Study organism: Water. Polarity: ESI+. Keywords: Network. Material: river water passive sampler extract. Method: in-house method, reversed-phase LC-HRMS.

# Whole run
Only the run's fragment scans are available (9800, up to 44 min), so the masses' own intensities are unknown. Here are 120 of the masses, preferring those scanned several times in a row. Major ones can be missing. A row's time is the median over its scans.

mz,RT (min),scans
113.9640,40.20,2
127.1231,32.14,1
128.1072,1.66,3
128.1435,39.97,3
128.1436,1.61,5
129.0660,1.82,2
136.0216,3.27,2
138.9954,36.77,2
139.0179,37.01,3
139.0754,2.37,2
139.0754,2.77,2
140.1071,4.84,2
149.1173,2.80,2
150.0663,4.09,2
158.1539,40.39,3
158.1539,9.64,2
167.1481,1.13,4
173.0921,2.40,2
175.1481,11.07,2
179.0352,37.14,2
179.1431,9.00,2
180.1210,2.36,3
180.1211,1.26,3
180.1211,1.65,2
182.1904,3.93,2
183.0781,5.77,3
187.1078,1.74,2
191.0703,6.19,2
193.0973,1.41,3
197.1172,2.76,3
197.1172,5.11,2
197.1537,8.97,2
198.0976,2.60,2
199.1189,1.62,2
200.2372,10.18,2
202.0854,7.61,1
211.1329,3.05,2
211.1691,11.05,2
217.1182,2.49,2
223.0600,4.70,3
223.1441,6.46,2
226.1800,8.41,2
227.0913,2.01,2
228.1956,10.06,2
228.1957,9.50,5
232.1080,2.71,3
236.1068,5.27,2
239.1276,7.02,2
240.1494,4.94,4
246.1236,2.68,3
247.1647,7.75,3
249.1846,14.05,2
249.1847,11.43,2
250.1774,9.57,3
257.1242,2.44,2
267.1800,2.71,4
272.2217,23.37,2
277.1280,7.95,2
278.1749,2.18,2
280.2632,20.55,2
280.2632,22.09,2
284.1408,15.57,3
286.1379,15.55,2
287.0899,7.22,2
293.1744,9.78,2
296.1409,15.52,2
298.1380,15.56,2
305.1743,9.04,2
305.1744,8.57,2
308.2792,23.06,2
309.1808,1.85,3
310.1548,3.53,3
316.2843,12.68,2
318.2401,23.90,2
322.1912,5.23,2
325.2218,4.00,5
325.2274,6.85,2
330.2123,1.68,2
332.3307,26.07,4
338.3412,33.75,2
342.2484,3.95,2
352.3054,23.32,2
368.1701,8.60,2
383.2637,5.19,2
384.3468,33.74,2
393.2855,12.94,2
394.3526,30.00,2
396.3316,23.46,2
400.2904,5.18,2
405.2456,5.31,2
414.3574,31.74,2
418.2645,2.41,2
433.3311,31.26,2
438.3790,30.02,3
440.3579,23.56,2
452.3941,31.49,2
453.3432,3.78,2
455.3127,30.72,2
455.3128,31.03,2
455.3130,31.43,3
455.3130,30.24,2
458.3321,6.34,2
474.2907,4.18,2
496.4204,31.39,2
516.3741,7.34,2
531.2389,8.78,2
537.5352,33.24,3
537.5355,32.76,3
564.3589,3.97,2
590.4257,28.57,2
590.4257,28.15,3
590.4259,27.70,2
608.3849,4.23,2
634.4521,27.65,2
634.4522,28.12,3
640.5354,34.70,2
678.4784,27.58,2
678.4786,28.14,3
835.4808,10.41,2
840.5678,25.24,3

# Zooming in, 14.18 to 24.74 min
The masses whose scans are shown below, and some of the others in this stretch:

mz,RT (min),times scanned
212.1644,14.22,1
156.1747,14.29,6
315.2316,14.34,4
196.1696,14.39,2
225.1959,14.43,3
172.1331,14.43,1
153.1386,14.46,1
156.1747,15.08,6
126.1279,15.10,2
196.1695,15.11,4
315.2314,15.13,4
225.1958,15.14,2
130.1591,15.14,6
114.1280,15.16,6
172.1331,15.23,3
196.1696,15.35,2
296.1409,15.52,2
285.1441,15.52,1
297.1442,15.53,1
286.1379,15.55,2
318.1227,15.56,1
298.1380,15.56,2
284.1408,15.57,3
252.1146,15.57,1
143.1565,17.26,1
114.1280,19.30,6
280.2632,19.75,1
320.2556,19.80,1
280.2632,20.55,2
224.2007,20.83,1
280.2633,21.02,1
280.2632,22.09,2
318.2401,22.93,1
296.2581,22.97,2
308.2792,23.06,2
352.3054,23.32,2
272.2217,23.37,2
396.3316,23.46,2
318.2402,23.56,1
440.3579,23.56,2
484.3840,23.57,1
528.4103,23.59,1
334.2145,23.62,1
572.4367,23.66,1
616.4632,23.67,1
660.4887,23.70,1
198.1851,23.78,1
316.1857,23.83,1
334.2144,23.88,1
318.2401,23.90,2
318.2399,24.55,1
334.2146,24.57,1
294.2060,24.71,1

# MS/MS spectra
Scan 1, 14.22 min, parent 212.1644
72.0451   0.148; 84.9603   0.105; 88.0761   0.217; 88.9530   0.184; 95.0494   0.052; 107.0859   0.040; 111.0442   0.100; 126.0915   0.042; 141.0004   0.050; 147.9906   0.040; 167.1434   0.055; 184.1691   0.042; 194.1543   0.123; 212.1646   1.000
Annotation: Ion formula C12H22NO2+; adduct and structure open. Confidence 1.00.
Peak formulas, by exact mass:
  m/z 95.0494 C6H7O+
  m/z 107.0859 C8H11+
  m/z 111.0442 C6H7O2+
  m/z 167.1434 C11H19O+ (CH3NO lost)
  m/z 184.1691 C11H22NO+ (CO lost)
  m/z 194.1543 C12H20NO+ (H2O lost)
  m/z 212.1646 precursor

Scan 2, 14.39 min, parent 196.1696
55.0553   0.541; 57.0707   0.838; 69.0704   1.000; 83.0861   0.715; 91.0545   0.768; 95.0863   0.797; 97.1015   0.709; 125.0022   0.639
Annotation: Ion formula C12H22NO+; adduct and structure open. Confidence 0.99.
Peak formulas, by exact mass:
  m/z 57.0707 C4H9+
  m/z 69.0704 C5H9+
  m/z 83.0861 C6H11+
  m/z 91.0545 C7H7+
  m/z 95.0863 C7H11+
  m/z 97.1015 C7H13+ (C5H9NO lost)

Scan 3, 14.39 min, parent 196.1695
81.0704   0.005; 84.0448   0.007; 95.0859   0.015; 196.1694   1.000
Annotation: Ion formula C12H22NO+; adduct and structure open. Confidence 1.00.
Peak formulas, by exact mass:
  m/z 81.0704 C6H9+
  m/z 84.0448 C4H6NO+
  m/z 95.0859 C7H11+
  m/z 196.1694 precursor

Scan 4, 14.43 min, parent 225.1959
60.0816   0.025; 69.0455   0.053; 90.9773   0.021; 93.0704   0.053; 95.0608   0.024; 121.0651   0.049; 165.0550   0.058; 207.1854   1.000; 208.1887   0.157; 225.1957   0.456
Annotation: Likely formula C13H24N2O ([M+H]+, ion C13H25N2O+). Confidence 0.96.
Peak formulas, by exact mass:
  m/z 69.0455 C3H5N2+
  m/z 93.0704 C7H9+
  m/z 121.0651 C8H9O+
  m/z 207.1854 C13H23N2+ (H2O lost)
  m/z 225.1957 precursor
Possible structures for C13H24N2O [M+H]+ (probability):
  0.36 1-(1H-imidazol-2-yl)decan-1-ol, CCCCCCCCCC(O)c1ncc[nH]1
  0.12 1-(1H-imidazol-2-yl)decan-2-ol, CCCCCCCCC(O)Cc1ncc[nH]1
  0.04 CCCCCCCCCC(O)c1cnc[nH]1 (in silico)
  0.48 none of these

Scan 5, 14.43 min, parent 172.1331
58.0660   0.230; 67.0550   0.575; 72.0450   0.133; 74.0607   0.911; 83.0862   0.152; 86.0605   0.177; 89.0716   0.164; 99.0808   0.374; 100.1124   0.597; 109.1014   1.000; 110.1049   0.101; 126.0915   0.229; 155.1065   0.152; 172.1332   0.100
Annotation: Ion formula C9H18NO2+; adduct and structure open. Confidence 1.00.
Peak formulas, by exact mass:
  m/z 67.0550 C5H7+
  m/z 83.0862 C6H11+ (C3H7NO2 lost)
  m/z 99.0808 C6H11O+ (C3H7NO lost)
  m/z 109.1014 C8H13+ (CH5NO2 lost)
  m/z 155.1065 C9H15O2+ (NH3 lost)
  m/z 172.1332 precursor

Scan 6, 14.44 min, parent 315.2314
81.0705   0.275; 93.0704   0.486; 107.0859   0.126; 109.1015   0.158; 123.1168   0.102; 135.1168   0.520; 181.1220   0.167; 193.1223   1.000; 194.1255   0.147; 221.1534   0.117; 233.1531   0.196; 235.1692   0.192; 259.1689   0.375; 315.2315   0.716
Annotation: Likely formula C21H30O2 ([M+H]+, ion C21H31O2+). Confidence 0.95.
Peak formulas, by exact mass:
  m/z 81.0705 C6H9+
  m/z 93.0704 C7H9+
  m/z 107.0859 C8H11+
  m/z 109.1015 C8H13+
  m/z 123.1168 C9H15+
  m/z 135.1168 C10H15+
  m/z 181.1220 C11H17O2+
  m/z 193.1223 C12H17O2+
  m/z 221.1534 C14H21O2+ (C7H10 lost)
  m/z 233.1531 C15H21O2+ (C6H10 lost)
  m/z 235.1692 C15H23O2+ (C6H8 lost)
  m/z 259.1689 C17H23O2+ (C4H8 lost)
  m/z 315.2315 precursor
Possible structures for C21H30O2 [M+H]+ (probability):
  0.21 delta9-Tetrahydrocannabinol, CCCCCc1cc(O)c2c(c1)OC(C)(C)C1CCC(C)=CC21
  0.19 Cannabidiol, C=C(C)C1CCC(C)=CC1c1c(O)cc(CCCCC)cc1O
  0.04 Isotetrahydrocannabinol, C=C(C)C1CCC2(C)CC1c1c(O)cc(CCCCC)cc1O2
  0.04 C=C(C)C1CCC=C(C)C1c1c(O)cc(CCCCC)cc1O
  0.04 CC=CC1CCC(C)=CC1c1c(O)cc(CCCCC)cc1O
  0.48 none of these

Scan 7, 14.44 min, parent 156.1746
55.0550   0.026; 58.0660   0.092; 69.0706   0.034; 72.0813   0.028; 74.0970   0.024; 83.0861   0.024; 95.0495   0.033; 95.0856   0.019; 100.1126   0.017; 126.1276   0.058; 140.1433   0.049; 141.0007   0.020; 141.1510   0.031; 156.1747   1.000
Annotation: Ion formula C10H22N+; adduct and structure open. Confidence 1.00.
Peak formulas, by exact mass:
  m/z 55.0550 C4H7+
  m/z 58.0660 C3H8N+ (C7H14 lost)
  m/z 69.0706 C5H9+ (C5H13N lost)
  m/z 72.0813 C4H10N+ (C6H12 lost)
  m/z 74.0970 C4H12N+ (C6H10 lost)
  m/z 83.0861 C6H11+ (C4H11N lost)
  m/z 100.1126 C6H14N+ (C4H8 lost)
  m/z 126.1276 C8H16N+ (C2H6 lost)
  m/z 140.1433 C9H18N+ (CH4 lost)
  m/z 156.1747 precursor
Possible structures for C10H22N [M]+ (probability):
  0.10 1,1,4,4-tetramethylazepan-1-ium, CC1(C)CCC[N+](C)(C)CC1
  0.04 1,1,2,2,3,3-hexamethylpyrrolidin-1-ium, CC1(C)CC[N+](C)(C)C1(C)C
  0.86 none of these

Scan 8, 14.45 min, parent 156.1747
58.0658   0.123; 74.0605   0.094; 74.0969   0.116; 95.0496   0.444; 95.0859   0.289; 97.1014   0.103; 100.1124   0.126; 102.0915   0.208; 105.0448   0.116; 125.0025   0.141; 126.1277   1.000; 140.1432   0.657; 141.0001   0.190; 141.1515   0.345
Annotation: Ion formula C10H22N+; adduct and structure open. Confidence 0.98.
Peak formulas, by exact mass:
  m/z 58.0658 C3H8N+ (C7H14 lost)
  m/z 74.0969 C4H12N+ (C6H10 lost)
  m/z 97.1014 C7H13+ (C3H9N lost)
  m/z 100.1124 C6H14N+ (C4H8 lost)
  m/z 126.1277 C8H16N+ (C2H6 lost)
  m/z 140.1432 C9H18N+ (CH4 lost)

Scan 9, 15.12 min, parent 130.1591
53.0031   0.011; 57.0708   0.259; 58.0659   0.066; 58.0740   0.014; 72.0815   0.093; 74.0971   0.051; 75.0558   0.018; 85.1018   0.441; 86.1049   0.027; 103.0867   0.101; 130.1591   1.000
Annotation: Ion formula C8H20N+; adduct and structure open. Confidence 0.97. Class: Organonitrogen compounds.
Peak formulas, by exact mass:
  m/z 57.0708 C4H9+ (C4H11N lost)
  m/z 58.0659 C3H8N+ (C5H12 lost)
  m/z 72.0815 C4H10N+ (C4H10 lost)
  m/z 74.0971 C4H12N+ (C4H8 lost)
  m/z 85.1018 C6H13+ (C2H7N lost)
  m/z 130.1591 precursor

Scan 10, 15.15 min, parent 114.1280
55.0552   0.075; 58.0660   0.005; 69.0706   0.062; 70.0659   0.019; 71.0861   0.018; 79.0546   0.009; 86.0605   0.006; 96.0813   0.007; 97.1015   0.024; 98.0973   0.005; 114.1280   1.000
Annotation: Likely formula C7H15N ([M+H]+, ion C7H16N+). Confidence 0.99.
Peak formulas, by exact mass:
  m/z 55.0552 C4H7+ (C3H9N lost)
  m/z 58.0660 C3H8N+ (C4H8 lost)
  m/z 69.0706 C5H9+ (C2H7N lost)
  m/z 70.0659 C4H8N+ (C3H8 lost)
  m/z 71.0861 C5H11+ (C2H5N lost)
  m/z 97.1015 C7H13+ (NH3 lost)
  m/z 98.0973 C6H12N+ (CH4 lost)
  m/z 114.1280 precursor
Possible structures for C7H15N [M+H]+ (probability):
  0.10 Azocane, C1CCCNCCC1
  0.04 2,6-Dimethylpiperidine, CC1CCCC(C)N1
  0.03 hept-6-en-1-amine, C=CCCCCCN
  0.03 N-ethenyl-3-methylbutan-1-amine, C=CNCCC(C)C
  0.80 none of these

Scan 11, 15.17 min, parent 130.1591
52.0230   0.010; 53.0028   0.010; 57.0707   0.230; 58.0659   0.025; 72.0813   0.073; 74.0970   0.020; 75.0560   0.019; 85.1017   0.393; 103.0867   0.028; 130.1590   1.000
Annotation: Ion formula C8H20N+; adduct and structure open. Confidence 0.97. Class: Organonitrogen compounds.
Peak formulas, by exact mass:
  m/z 57.0707 C4H9+ (C4H11N lost)
  m/z 58.0659 C3H8N+ (C5H12 lost)
  m/z 72.0813 C4H10N+ (C4H10 lost)
  m/z 74.0970 C4H12N+ (C4H8 lost)
  m/z 85.1017 C6H13+ (C2H7N lost)
  m/z 130.1590 precursor

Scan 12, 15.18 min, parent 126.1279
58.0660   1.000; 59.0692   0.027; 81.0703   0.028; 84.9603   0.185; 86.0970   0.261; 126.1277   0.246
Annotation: Ion formula C8H16N+; adduct and structure open. Possibly formed in the source. Confidence 0.98.
Peak formulas, by exact mass:
  m/z 58.0660 C3H8N+ (C5H8 lost)
  m/z 86.0970 C5H12N+ (C3H4 lost)
  m/z 126.1277 precursor

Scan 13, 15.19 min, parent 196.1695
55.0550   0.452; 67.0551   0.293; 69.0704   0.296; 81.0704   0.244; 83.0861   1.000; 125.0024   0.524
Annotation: Ion formula C12H22NO+; adduct and structure open. Confidence 0.99.
Peak formulas, by exact mass:
  m/z 55.0550 C4H7+
  m/z 67.0551 C5H7+
  m/z 69.0704 C5H9+
  m/z 81.0704 C6H9+
  m/z 83.0861 C6H11+

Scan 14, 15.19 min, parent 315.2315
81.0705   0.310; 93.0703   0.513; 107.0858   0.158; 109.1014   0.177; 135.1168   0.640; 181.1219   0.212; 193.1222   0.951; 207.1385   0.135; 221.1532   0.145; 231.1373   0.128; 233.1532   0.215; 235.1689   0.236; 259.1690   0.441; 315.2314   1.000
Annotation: Likely formula C21H30O2 ([M+H]+, ion C21H31O2+). Confidence 0.95.
Peak formulas, by exact mass:
  m/z 81.0705 C6H9+
  m/z 93.0703 C7H9+
  m/z 107.0858 C8H11+
  m/z 109.1014 C8H13+
  m/z 135.1168 C10H15+
  m/z 181.1219 C11H17O2+
  m/z 193.1222 C12H17O2+
  m/z 207.1385 C13H19O2+
  m/z 221.1532 C14H21O2+ (C7H10 lost)
  m/z 231.1373 C15H19O2+ (C6H12 lost)
  m/z 233.1532 C15H21O2+ (C6H10 lost)
  m/z 235.1689 C15H23O2+ (C6H8 lost)
  m/z 259.1690 C17H23O2+ (C4H8 lost)
  m/z 315.2314 precursor
Possible structures for C21H30O2 [M+H]+ (probability):
  0.21 delta9-Tetrahydrocannabinol, CCCCCc1cc(O)c2c(c1)OC(C)(C)C1CCC(C)=CC21
  0.19 Cannabidiol, C=C(C)C1CCC(C)=CC1c1c(O)cc(CCCCC)cc1O
  0.04 Isotetrahydrocannabinol, C=C(C)C1CCC2(C)CC1c1c(O)cc(CCCCC)cc1O2
  0.04 C=C(C)C1CCC=C(C)C1c1c(O)cc(CCCCC)cc1O
  0.04 CC=CC1CCC(C)=CC1c1c(O)cc(CCCCC)cc1O
  0.48 none of these

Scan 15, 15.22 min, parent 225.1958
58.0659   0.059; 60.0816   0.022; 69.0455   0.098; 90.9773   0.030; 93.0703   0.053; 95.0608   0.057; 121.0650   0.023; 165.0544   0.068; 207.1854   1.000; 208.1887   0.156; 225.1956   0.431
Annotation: Likely formula C13H24N2O ([M+H]+, ion C13H25N2O+). Confidence 0.96.
Peak formulas, by exact mass:
  m/z 58.0659 C3H8N+
  m/z 69.0455 C3H5N2+
  m/z 93.0703 C7H9+
  m/z 95.0608 C5H7N2+
  m/z 207.1854 C13H23N2+ (H2O lost)
  m/z 225.1956 precursor
Possible structures for C13H24N2O [M+H]+ (probability):
  0.36 1-(1H-imidazol-2-yl)decan-1-ol, CCCCCCCCCC(O)c1ncc[nH]1
  0.12 1-(1H-imidazol-2-yl)decan-2-ol, CCCCCCCCC(O)Cc1ncc[nH]1
  0.04 CCCCCCCCCC(O)c1cnc[nH]1 (in silico)
  0.48 none of these

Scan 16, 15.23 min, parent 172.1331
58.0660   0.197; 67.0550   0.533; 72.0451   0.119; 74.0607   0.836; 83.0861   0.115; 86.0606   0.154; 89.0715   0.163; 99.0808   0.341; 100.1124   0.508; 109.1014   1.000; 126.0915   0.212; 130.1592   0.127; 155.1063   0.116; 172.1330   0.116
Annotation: Ion formula C9H18NO2+; adduct and structure open. Confidence 1.00.
Peak formulas, by exact mass:
  m/z 67.0550 C5H7+
  m/z 83.0861 C6H11+ (C3H7NO2 lost)
  m/z 99.0808 C6H11O+ (C3H7NO lost)
  m/z 109.1014 C8H13+ (CH5NO2 lost)
  m/z 155.1063 C9H15O2+ (NH3 lost)
  m/z 172.1330 precursor

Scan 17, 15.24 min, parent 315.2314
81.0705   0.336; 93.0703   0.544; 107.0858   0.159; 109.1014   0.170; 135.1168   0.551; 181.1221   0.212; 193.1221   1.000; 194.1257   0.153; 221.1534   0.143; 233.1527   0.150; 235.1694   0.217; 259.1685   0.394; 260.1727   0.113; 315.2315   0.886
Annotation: Likely formula C21H30O2 ([M+H]+, ion C21H31O2+). Confidence 0.95.
Peak formulas, by exact mass:
  m/z 81.0705 C6H9+
  m/z 93.0703 C7H9+
  m/z 107.0858 C8H11+
  m/z 109.1014 C8H13+
  m/z 135.1168 C10H15+
  m/z 181.1221 C11H17O2+
  m/z 193.1221 C12H17O2+
  m/z 221.1534 C14H21O2+ (C7H10 lost)
  m/z 233.1527 C15H21O2+ (C6H10 lost)
  m/z 235.1694 C15H23O2+ (C6H8 lost)
  m/z 259.1685 C17H23O2+ (C4H8 lost)
  m/z 315.2315 precursor
Possible structures for C21H30O2 [M+H]+ (probability):
  0.21 delta9-Tetrahydrocannabinol, CCCCCc1cc(O)c2c(c1)OC(C)(C)C1CCC(C)=CC21
  0.19 Cannabidiol, C=C(C)C1CCC(C)=CC1c1c(O)cc(CCCCC)cc1O
  0.04 Isotetrahydrocannabinol, C=C(C)C1CCC2(C)CC1c1c(O)cc(CCCCC)cc1O2
  0.04 C=C(C)C1CCC=C(C)C1c1c(O)cc(CCCCC)cc1O
  0.04 CC=CC1CCC(C)=CC1c1c(O)cc(CCCCC)cc1O
  0.48 none of these

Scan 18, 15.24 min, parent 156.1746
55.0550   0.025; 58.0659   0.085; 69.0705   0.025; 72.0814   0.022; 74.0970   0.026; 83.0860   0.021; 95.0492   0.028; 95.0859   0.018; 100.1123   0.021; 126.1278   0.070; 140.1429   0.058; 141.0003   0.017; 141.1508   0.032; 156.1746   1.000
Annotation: Ion formula C10H22N+; adduct and structure open. Confidence 1.00.
Peak formulas, by exact mass:
  m/z 55.0550 C4H7+
  m/z 58.0659 C3H8N+ (C7H14 lost)
  m/z 69.0705 C5H9+ (C5H13N lost)
  m/z 72.0814 C4H10N+ (C6H12 lost)
  m/z 74.0970 C4H12N+ (C6H10 lost)
  m/z 83.0860 C6H11+ (C4H11N lost)
  m/z 100.1123 C6H14N+ (C4H8 lost)
  m/z 126.1278 C8H16N+ (C2H6 lost)
  m/z 140.1429 C9H18N+ (CH4 lost)
  m/z 156.1746 precursor
Possible structures for C10H22N [M]+ (probability):
  0.10 1,1,4,4-tetramethylazepan-1-ium, CC1(C)CCC[N+](C)(C)CC1
  0.04 1,1,2,2,3,3-hexamethylpyrrolidin-1-ium, CC1(C)CC[N+](C)(C)C1(C)C
  0.86 none of these

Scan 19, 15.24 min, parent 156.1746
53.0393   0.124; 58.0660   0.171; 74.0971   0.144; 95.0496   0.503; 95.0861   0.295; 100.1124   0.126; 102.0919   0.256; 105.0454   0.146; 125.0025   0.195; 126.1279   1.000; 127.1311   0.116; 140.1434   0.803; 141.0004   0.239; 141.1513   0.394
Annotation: Ion formula C10H22N+; adduct and structure open. Confidence 0.98.
Peak formulas, by exact mass:
  m/z 53.0393 C4H5+
  m/z 58.0660 C3H8N+ (C7H14 lost)
  m/z 74.0971 C4H12N+ (C6H10 lost)
  m/z 100.1124 C6H14N+ (C4H8 lost)
  m/z 126.1279 C8H16N+ (C2H6 lost)
  m/z 140.1434 C9H18N+ (CH4 lost)

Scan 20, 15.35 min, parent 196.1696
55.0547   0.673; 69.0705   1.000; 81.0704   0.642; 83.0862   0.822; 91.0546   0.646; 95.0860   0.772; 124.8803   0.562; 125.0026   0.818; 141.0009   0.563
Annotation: Ion formula C12H22NO+; adduct and structure open. Confidence 0.99.
Peak formulas, by exact mass:
  m/z 55.0547 C4H7+
  m/z 69.0705 C5H9+
  m/z 81.0704 C6H9+
  m/z 83.0862 C6H11+
  m/z 91.0546 C7H7+
  m/z 95.0860 C7H11+

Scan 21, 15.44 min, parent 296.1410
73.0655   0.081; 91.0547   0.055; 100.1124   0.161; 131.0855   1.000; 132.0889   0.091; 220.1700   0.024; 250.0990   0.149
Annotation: [M+H]+ of C16H22ClNO2. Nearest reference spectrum Pethoxamid, CCOCCN(C(=O)CCl)C(=C(C)C)c1ccccc1; the fit is partial, so an isomer is as likely. (Benzenoids / Benzene and substituted derivatives).
Peak formulas, by exact mass:
  m/z 73.0655 C4H9O+
  m/z 91.0547 C7H7+
  m/z 131.0855 C10H11+
  m/z 220.1700 C14H22NO+ (C2HClO lost)
  m/z 250.0990 C14H17ClNO+ (C2H6O lost)

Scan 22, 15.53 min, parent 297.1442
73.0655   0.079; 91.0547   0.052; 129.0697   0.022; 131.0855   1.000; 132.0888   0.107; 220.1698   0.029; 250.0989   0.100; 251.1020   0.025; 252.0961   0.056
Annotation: Likely Pethoxamid, CCOCCN(C(=O)CCl)C(=C(C)C)c1ccccc1 (C16H22ClNO2, [M+H]+). Confidence 0.87. Class: Benzene and substituted derivatives. What was isolated is the M+1 isotope of that ion.

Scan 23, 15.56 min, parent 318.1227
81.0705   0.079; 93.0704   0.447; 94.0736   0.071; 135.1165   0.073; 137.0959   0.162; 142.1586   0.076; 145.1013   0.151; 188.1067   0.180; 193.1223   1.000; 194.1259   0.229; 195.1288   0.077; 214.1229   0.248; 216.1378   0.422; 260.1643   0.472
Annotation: Appears at about the same time as scan 21, and the two masses fit one molecule, C16H22ClNO2, as [M+H]+ there and [M+Na]+ here. Likely Pethoxamid, CCOCCN(C(=O)CCl)C(=C(C)C)c1ccccc1 (C16H22ClNO2, [M+Na]+). Confidence 0.89. Class: Benzene and substituted derivatives. This ion alone may not settle the call.
Peak formulas, by exact mass:
  m/z 81.0705 C6H9+
  m/z 93.0704 C7H9+
  m/z 135.1165 C10H15+
  m/z 137.0959 C9H13O+
  m/z 142.1586 C9H20N+
  m/z 145.1013 C11H13+
  m/z 188.1067 C12H14NO+
  m/z 193.1223 C12H17O2+
  m/z 214.1229 C14H16NO+
  m/z 216.1378 C14H18NO+
  m/z 260.1643 C16H22NO2+ (ClNa lost)

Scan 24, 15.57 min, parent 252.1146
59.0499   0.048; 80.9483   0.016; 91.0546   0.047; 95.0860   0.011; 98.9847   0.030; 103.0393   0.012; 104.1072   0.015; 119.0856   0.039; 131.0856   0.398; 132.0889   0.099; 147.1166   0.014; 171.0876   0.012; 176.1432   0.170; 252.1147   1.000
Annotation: Small ions: 131.0856 C10H11+, 119.0856 C9H11+, 91.0546 C7H7+.

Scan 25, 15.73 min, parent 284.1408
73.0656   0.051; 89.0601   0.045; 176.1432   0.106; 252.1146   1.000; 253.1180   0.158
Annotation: C15H22ClNO2, seen as [M+H]+; assigned to Metolachlor, CCc1cccc(C)c1N(C(=O)CCl)C(C)COC. Confidence 0.97. Class: Benzene and substituted derivatives.
Peak formulas, by exact mass:
  m/z 73.0656 C4H9O+
  m/z 176.1432 C12H18N+
  m/z 252.1146 C14H19ClNO+ (CH4O lost)
Possible structures for C15H22ClNO2 [M+H]+ (probability):
  0.97 Metolachlor, CCc1cccc(C)c1N(C(=O)CCl)C(C)COC
  0.03 none of these

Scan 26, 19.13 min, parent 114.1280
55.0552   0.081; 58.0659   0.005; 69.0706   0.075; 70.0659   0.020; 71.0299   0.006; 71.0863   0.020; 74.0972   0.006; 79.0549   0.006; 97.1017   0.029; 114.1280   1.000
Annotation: Likely formula C7H15N ([M+H]+, ion C7H16N+). Confidence 0.99.
Peak formulas, by exact mass:
  m/z 55.0552 C4H7+ (C3H9N lost)
  m/z 58.0659 C3H8N+ (C4H8 lost)
  m/z 69.0706 C5H9+ (C2H7N lost)
  m/z 70.0659 C4H8N+ (C3H8 lost)
  m/z 71.0863 C5H11+ (C2H5N lost)
  m/z 74.0972 C4H12N+ (C3H4 lost)
  m/z 97.1017 C7H13+ (NH3 lost)
  m/z 114.1280 precursor
Possible structures for C7H15N [M+H]+ (probability):
  0.10 Azocane, C1CCCNCCC1
  0.04 2,6-Dimethylpiperidine, CC1CCCC(C)N1
  0.03 hept-6-en-1-amine, C=CCCCCCN
  0.03 N-ethenyl-3-methylbutan-1-amine, C=CNCCC(C)C
  0.80 none of these

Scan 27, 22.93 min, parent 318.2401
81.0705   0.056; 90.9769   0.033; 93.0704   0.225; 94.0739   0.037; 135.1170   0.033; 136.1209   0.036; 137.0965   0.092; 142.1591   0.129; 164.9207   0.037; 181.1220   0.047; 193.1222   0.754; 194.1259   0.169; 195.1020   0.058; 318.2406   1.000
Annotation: Ion formula C18H33NNaO2+; adduct and structure open. This ion alone may not settle the call. Confidence 0.97.
Peak formulas, by exact mass:
  m/z 81.0705 C6H9+
  m/z 93.0704 C7H9+
  m/z 135.1170 C10H15+
  m/z 137.0965 C9H13O+
  m/z 142.1591 C9H20N+
  m/z 181.1220 C11H17O2+
  m/z 193.1222 C12H17O2+
  m/z 318.2406 precursor

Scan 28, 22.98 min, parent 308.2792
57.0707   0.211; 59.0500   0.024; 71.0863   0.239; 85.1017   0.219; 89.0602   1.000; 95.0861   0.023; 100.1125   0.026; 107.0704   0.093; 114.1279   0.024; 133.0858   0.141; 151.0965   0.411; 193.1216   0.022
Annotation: Likely formula C16H34O4 ([M+NH4]+, ion C16H38NO4+). Confidence 0.96. Class: Organooxygen compounds.
Peak formulas, by exact mass:
  m/z 57.0707 C4H9+
  m/z 71.0863 C5H11+
  m/z 85.1017 C6H13+
  m/z 107.0704 C4H11O3+
  m/z 151.0965 C6H15O4+
Possible structures for C16H34O4 [M+NH4]+ (probability):
  0.49 2-[2-(2-decoxyethoxy)ethoxy]ethanol, CCCCCCCCCCOCCOCCOCCO
  0.14 2-[2-[2-(8-methylnonoxy)ethoxy]ethoxy]ethanol, CC(C)CCCCCCCOCCOCCOCCO
  0.06 2-[2-[2-(3-methylnonoxy)ethoxy]ethoxy]ethanol, CCCCCCC(C)CCOCCOCCOCCO
  0.04 2-[2-[2-(7-methylnonoxy)ethoxy]ethoxy]ethanol, CCC(C)CCCCCCOCCOCCOCCO
  0.27 none of these

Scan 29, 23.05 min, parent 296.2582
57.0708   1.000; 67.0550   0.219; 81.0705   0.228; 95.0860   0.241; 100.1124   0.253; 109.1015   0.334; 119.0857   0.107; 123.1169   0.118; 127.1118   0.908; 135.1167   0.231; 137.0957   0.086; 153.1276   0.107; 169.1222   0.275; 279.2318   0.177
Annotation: Ion formula C18H34NO2+; adduct and structure open. Confidence 0.99.
Peak formulas, by exact mass:
  m/z 57.0708 C4H9+
  m/z 67.0550 C5H7+
  m/z 81.0705 C6H9+
  m/z 95.0860 C7H11+
  m/z 100.1124 C6H14N+
  m/z 109.1015 C8H13+
  m/z 119.0857 C9H11+
  m/z 123.1169 C9H15+
  m/z 127.1118 C8H15O+
  m/z 135.1167 C10H15+
  m/z 137.0957 C9H13O+
  m/z 153.1276 C10H17O+
  m/z 169.1222 C10H17O2+
  m/z 279.2318 C18H31O2+ (NH3 lost)

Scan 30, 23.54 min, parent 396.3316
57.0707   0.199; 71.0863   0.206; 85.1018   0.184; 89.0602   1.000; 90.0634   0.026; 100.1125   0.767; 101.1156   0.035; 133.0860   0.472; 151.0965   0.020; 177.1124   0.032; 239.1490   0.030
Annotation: Ion formula C20H46NO6+; adduct and structure open. Confidence 1.00. Class: Organooxygen compounds.
Peak formulas, by exact mass:
  m/z 57.0707 C4H9+
  m/z 71.0863 C5H11+
  m/z 85.1018 C6H13+
  m/z 89.0602 C4H9O2+
  m/z 133.0860 C6H13O3+

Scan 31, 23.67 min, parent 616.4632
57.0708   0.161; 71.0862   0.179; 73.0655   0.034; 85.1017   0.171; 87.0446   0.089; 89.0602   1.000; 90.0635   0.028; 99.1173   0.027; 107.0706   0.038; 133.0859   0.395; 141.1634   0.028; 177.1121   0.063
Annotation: Likely formula C30H62O11 ([M+NH4]+, ion C30H66NO11+). Confidence 0.99. Class: Organooxygen compounds.
Peak formulas, by exact mass:
  m/z 57.0708 C4H9+
  m/z 71.0862 C5H11+
  m/z 85.1017 C6H13+
  m/z 87.0446 C4H7O2+
  m/z 89.0602 C4H9O2+
  m/z 133.0859 C6H13O3+
  m/z 177.1121 C8H17O4+
Possible structures for C30H62O11 [M+NH4]+ (probability):
  0.46 CCCCCCCCCCOCCOCCOCCOCCOCCOCCOCCOCCOCCOCCO
  0.54 none of these

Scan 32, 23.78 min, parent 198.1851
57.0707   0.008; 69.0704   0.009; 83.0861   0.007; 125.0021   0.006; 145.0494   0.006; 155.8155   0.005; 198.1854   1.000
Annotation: Ion formula C12H24NO+; adduct and structure open. Confidence 1.00.
Peak formulas, by exact mass:
  m/z 57.0707 C4H9+
  m/z 69.0704 C5H9+
  m/z 83.0861 C6H11+
  m/z 198.1854 precursor

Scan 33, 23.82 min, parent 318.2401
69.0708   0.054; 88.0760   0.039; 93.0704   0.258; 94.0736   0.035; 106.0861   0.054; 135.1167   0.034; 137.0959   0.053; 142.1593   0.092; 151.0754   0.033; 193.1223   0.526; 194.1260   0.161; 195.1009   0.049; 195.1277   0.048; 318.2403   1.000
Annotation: Ion formula C18H33NNaO2+; adduct and structure open. This ion alone may not settle the call. Confidence 0.98.
Peak formulas, by exact mass:
  m/z 69.0708 C5H9+
  m/z 88.0760 C4H10NO+
  m/z 93.0704 C7H9+
  m/z 106.0861 C4H12NO2+
  m/z 135.1167 C10H15+
  m/z 137.0959 C9H13O+
  m/z 142.1593 C9H20N+
  m/z 151.0754 C9H11O2+
  m/z 193.1223 C12H17O2+
  m/z 318.2403 precursor

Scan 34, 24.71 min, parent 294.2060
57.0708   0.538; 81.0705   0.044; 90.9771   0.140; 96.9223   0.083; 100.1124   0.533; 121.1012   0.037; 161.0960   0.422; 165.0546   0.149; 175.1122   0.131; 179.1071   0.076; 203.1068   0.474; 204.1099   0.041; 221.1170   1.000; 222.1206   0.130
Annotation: Ion formula C17H28NO3+; adduct and structure open. Confidence 0.99. Class: Benzene and substituted derivatives.
Peak formulas, by exact mass:
  m/z 57.0708 C4H9+
  m/z 81.0705 C6H9+
  m/z 161.0960 C11H13O+
  m/z 165.0546 C9H9O3+
  m/z 175.1122 C12H15O+
  m/z 179.1071 C11H15O2+
  m/z 221.1170 C13H17O3+ (C4H11N lost)

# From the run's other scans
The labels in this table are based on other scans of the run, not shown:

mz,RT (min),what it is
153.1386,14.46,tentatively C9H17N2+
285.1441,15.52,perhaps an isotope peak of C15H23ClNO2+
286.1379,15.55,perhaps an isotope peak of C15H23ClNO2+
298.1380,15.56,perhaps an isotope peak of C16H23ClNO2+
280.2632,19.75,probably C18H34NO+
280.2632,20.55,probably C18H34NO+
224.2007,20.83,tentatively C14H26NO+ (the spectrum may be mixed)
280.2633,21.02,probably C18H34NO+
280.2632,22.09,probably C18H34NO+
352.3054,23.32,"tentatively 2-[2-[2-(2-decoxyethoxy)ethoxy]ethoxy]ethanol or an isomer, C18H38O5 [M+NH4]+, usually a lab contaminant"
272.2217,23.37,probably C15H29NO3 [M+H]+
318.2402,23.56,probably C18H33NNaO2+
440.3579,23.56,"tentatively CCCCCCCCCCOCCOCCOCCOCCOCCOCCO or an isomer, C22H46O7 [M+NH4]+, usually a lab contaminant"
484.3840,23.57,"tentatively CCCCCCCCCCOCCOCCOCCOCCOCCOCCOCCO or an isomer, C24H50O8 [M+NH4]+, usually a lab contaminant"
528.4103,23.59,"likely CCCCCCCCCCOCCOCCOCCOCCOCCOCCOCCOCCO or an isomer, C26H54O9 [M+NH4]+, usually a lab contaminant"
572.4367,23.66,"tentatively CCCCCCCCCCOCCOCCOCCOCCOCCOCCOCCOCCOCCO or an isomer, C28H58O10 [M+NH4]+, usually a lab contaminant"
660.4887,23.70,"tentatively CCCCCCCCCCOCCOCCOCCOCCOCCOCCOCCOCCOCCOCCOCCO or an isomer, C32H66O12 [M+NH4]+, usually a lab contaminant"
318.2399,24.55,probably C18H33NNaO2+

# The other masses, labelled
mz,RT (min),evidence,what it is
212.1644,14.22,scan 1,C12H22NO2+
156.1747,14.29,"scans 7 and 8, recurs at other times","C10H22N+ (perhaps background, or a peak's tail)"
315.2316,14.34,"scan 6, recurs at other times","probably C21H30O2 [M+H]+ (perhaps background, or a peak's tail)"
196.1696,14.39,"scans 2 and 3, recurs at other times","C12H22NO+ (perhaps background, or a peak's tail)"
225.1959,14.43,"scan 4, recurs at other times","probably C13H24N2O [M+H]+ (perhaps background, or a peak's tail)"
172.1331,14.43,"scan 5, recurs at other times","C9H18NO2+ (perhaps background, or a peak's tail)"
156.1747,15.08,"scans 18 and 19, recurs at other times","C10H22N+ (perhaps background, or a peak's tail)"
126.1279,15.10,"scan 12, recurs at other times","probably C8H16N+ (perhaps background, or a peak's tail)"
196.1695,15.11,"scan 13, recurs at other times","C12H22NO+ (perhaps background, or a peak's tail)"
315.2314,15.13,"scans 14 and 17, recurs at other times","probably C21H30O2 [M+H]+ (perhaps background, or a peak's tail)"
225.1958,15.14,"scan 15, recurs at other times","probably C13H24N2O [M+H]+ (perhaps background, or a peak's tail)"
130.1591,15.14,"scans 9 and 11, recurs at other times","C8H20N+ (perhaps background, or a peak's tail)"
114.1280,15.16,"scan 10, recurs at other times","probably C7H15N [M+H]+ (perhaps background, or a peak's tail)"
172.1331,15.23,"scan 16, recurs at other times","C9H18NO2+ (perhaps background, or a peak's tail)"
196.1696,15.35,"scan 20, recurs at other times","C12H22NO+ (perhaps background, or a peak's tail)"
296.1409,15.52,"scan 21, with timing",probably [M+H]+ of the molecule that gives 318.1227 (likely Pethoxamid)
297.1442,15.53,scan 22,perhaps an isotope peak of C16H23ClNO2+
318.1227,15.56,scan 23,"likely Pethoxamid, C16H22ClNO2 [M+Na]+"
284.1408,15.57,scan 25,"Metolachlor, C15H22ClNO2 [M+H]+"
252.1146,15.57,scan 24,unknown
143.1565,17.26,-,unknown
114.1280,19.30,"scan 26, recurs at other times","probably C7H15N [M+H]+ (perhaps background, or a peak's tail)"
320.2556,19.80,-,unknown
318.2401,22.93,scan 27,probably C18H33NNaO2+
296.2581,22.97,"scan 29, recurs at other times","C18H34NO2+ (perhaps background, or a peak's tail)"
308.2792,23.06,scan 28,"probably C16H34O4 [M+NH4]+, in a PEG-type series, so probably a contaminant"
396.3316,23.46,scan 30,"C20H46NO6+, in a PEG-type series, so probably a contaminant"
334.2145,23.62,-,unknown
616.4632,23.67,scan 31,"probably C30H62O11 [M+NH4]+, in a PEG-type series, so probably a contaminant"
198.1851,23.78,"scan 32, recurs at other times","C12H24NO+ (perhaps background, or a peak's tail)"
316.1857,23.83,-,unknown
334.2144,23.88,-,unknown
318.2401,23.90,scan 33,probably C18H33NNaO2+
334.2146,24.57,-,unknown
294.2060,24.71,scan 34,C17H28NO3+

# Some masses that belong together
- At 15.56 min, 2 masses probably come from one molecule, likely Pethoxamid (C16H22ClNO2): 318.1227 [M+Na]+ and 296.1409 [M+H]+.